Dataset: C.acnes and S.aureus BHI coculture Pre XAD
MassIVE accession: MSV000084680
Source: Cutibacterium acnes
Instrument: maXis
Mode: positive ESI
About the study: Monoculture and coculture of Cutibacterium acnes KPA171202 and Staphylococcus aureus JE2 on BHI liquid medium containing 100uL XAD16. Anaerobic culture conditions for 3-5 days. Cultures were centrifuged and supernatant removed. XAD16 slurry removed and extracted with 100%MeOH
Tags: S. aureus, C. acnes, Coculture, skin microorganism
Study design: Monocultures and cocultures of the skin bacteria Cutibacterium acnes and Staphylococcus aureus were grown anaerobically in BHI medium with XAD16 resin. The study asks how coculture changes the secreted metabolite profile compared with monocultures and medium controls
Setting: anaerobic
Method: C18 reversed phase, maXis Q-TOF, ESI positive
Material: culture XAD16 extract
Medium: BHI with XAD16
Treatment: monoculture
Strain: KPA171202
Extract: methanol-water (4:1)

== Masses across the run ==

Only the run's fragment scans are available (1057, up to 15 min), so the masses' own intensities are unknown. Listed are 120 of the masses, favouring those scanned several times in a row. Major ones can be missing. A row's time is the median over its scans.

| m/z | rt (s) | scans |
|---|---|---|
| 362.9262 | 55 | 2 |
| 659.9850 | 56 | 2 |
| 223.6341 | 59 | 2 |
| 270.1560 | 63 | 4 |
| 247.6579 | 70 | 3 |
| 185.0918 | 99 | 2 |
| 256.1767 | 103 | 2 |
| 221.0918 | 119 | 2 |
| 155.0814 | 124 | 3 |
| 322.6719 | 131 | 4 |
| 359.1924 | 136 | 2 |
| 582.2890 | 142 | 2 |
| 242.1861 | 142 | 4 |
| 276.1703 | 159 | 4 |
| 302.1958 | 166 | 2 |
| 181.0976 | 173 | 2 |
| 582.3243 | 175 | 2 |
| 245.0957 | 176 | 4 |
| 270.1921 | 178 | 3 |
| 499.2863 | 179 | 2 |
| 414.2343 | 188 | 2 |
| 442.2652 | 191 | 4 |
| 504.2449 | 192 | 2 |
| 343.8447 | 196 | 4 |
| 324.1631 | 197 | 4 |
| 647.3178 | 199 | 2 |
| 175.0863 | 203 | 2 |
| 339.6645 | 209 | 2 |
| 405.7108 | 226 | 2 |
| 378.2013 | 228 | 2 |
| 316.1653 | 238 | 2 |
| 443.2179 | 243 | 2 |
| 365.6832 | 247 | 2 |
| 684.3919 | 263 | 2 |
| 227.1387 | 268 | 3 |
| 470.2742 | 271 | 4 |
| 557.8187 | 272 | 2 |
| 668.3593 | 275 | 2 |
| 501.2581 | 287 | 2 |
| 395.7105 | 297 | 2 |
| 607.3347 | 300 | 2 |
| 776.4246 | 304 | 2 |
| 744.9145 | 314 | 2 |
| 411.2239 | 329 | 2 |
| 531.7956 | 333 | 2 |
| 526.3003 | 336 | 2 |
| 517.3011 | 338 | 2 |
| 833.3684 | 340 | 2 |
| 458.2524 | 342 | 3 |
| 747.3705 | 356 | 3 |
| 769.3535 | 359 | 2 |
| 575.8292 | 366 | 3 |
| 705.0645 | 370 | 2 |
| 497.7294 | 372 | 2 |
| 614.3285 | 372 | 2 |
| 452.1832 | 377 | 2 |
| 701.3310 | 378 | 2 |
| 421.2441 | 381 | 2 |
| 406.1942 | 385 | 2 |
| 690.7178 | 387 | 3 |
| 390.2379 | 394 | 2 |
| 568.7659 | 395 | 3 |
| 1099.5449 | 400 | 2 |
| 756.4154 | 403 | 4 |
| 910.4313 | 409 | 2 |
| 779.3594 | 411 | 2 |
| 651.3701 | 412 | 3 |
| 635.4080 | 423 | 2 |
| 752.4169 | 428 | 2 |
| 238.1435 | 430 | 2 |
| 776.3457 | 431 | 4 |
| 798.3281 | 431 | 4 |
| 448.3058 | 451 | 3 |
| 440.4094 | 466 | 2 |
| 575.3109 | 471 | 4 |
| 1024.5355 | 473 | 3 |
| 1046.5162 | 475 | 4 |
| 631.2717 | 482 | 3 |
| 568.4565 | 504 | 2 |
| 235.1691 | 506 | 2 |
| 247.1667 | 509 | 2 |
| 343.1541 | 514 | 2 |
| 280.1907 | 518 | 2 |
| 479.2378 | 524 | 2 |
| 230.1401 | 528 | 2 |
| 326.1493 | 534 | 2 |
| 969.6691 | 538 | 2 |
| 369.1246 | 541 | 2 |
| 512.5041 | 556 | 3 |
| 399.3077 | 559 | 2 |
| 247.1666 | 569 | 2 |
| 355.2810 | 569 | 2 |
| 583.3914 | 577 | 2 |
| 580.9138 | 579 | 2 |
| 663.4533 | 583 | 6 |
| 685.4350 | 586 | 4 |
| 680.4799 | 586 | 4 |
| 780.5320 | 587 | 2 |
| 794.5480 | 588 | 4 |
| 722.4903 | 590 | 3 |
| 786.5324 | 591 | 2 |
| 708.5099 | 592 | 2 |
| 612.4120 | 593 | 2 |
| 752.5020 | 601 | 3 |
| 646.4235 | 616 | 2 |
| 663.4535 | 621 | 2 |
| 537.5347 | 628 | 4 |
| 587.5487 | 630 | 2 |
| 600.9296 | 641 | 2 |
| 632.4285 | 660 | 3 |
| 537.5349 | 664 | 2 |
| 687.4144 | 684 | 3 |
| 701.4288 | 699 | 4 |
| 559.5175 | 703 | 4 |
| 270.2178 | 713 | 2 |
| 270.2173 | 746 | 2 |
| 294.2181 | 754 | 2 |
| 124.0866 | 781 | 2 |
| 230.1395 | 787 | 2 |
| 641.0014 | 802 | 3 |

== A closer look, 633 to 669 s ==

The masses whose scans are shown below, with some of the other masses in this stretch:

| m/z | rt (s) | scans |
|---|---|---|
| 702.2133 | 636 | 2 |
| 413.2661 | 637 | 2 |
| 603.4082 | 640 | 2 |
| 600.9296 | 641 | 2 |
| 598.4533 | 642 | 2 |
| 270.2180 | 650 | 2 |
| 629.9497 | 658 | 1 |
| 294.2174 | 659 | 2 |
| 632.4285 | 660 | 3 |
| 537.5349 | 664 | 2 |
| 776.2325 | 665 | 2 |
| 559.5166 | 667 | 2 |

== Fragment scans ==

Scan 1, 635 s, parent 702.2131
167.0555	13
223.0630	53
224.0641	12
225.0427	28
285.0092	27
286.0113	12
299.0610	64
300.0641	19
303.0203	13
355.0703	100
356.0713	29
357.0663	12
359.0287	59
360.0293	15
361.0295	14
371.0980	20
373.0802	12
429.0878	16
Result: Reads as siloxane background ion. Estimated probability 0.95.

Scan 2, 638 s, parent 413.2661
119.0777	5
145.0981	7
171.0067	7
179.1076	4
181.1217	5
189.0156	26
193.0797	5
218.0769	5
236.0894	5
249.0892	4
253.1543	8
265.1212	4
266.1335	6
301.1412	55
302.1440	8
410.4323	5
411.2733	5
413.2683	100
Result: [M+Na]+ of C24H38O4; a weak lead is Dioctyl Phthalate, CCCCCCCCOC(=O)c1ccccc1C(=O)OCCCCCCCC or something close to it. Estimated probability 0.60.
Assigned peaks:
413.2683: C24H38NaO4+ (precursor)
301.1412: C16H22NaO4+
189.0156: C8H6NaO4+
181.1217: C11H17O2+
Candidates for C24H38O4 [M+Na]+, with the chance of each:
Dioctyl Phthalate, CCCCCCCCOC(=O)c1ccccc1C(=O)OCCCCCCCC: 0.39
Diisooctyl phthalate, CC(C)CCCCCOC(=O)c1ccccc1C(=O)OCCCCCC(C)C: 0.26
CCCCCCC(C)OC(=O)c1ccccc1C(=O)OC(C)CCCCCC: 0.05
not listed: 0.30

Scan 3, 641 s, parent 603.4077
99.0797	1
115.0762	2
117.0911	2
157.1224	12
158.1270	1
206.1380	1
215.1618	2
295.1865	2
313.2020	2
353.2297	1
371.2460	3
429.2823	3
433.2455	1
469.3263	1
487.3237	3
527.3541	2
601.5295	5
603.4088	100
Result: Tentative composition C30H60NaO10+. Estimated probability 0.63.
Assigned peaks:
603.4088: C30H60NaO10+ (precursor)
527.3541: C27H52NaO8+
487.3237: C24H48NaO8+
429.2823: C21H42NaO7+
353.2297: C18H34NaO5+
313.2020: C17H29O5+
295.1865: C15H28NaO4+
157.1224: C9H17O2+
117.0911: C6H13O2+
115.0762: C6H11O2+
99.0797: C6H11O+

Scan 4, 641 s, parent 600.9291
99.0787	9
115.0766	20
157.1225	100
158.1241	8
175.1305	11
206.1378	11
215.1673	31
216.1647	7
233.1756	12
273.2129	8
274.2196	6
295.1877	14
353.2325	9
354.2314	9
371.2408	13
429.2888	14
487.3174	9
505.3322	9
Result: Small ions: 157.1225 C9H17O2+.

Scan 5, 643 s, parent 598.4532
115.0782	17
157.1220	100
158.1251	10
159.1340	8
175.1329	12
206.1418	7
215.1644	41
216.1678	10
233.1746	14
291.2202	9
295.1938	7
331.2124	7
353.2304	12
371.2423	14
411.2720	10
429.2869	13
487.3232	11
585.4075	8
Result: Tentative composition C30H64NO10+. Estimated probability 0.56.
Assigned peaks:
233.1746: C12H25O4+
215.1644: C12H23O3+
175.1329: C9H19O3+
157.1220: C9H17O2+

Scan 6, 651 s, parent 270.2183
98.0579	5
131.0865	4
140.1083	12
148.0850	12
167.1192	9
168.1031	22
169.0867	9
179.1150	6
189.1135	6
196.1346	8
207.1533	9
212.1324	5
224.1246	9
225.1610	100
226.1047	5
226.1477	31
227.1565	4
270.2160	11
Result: Composition C14H28N3O2+; not identified further. A better scan would help confirm this.

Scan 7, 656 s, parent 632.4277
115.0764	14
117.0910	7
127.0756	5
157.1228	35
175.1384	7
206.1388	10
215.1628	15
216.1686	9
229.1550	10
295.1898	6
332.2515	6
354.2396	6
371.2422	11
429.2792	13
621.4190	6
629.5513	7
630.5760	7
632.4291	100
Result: Small ions: 157.1228 C9H17O2+, 127.0756 C7H11O2+, 117.0910 C6H13O2+.

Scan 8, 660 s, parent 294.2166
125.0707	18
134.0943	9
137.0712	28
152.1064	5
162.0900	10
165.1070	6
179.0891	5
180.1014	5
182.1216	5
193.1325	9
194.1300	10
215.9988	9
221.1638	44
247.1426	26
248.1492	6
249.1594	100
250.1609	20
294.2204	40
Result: Tentative composition C16H28N3O2+. Estimated probability 0.70.
Assigned peaks:
294.2204: C16H28N3O2+ (precursor)
249.1594: C14H21N2O2+
221.1638: C13H21N2O+
193.1325: C11H17N2O+
180.1014: C10H14NO2+
152.1064: C9H14NO+
137.0712: C7H9N2O+
125.0707: C6H9N2O+

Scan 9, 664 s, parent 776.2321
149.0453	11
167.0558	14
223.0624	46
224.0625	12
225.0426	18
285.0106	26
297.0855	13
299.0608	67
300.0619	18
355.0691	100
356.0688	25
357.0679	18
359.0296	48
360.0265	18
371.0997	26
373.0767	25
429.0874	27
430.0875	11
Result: Reads as siloxane background ion. Estimated probability 0.95.

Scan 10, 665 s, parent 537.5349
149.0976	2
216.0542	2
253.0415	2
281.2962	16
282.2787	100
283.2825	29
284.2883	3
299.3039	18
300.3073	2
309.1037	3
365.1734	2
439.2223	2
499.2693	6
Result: [M+H]+ of C34H68N2O2; a weak lead is N-[2-(hexadecanoylamino)ethyl]hexadecanamide, CCCCCCCCCCCCCCCC(=O)NCCNC(=O)CCCCCCCCCCCCCCC or something close to it. Estimated probability 0.67. Class: Fatty Acyls. A better scan would help confirm this.
Assigned peaks:
299.3039: C18H39N2O+
282.2787: C18H36NO+
281.2962: C18H37N2+

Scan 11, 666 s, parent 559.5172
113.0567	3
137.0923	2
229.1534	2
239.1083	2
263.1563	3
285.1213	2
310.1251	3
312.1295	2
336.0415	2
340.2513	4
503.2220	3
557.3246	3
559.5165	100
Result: Comes out with scan 10, and together they fit one molecule, C34H68N2O2, as [M+H]+ there and [M+Na]+ here. That would make the ion C34H68N2NaO2+.

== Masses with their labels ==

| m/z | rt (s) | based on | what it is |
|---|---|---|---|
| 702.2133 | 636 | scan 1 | probably a siloxane background ion |
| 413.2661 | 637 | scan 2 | tentatively Dioctyl Phthalate or an isomer, C24H38O4 [M+Na]+, usually a lab contaminant |
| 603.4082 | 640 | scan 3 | tentatively C30H60NaO10+ |
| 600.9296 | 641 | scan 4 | not assigned |
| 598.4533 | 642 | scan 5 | tentatively C30H64NO10+ |
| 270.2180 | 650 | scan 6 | probably C14H28N3O2+ |
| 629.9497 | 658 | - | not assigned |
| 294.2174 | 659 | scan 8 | tentatively C16H28N3O2+ |
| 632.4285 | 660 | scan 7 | not assigned |
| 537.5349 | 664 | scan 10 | tentatively N-[2-(hexadecanoylamino)ethyl]hexadecanamide or an isomer, C34H68N2O2 [M+H]+, usually a lab contaminant |
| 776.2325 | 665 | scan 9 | probably a siloxane background ion |
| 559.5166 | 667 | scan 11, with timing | probably [M+Na]+ of the molecule that gives 537.5349 (tentatively N-[2-(hexadecanoylamino)ethyl]hexadecanamide or an isomer), usually a lab contaminant |

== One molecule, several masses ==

- At 664 s, 2 masses probably come from one molecule, tentatively N-[2-(hexadecanoylamino)ethyl]hexadecanamide or an isomer (C34H68N2O2), usually a lab contaminant: 537.5349 [M+H]+ and 559.5166 [M+Na]+.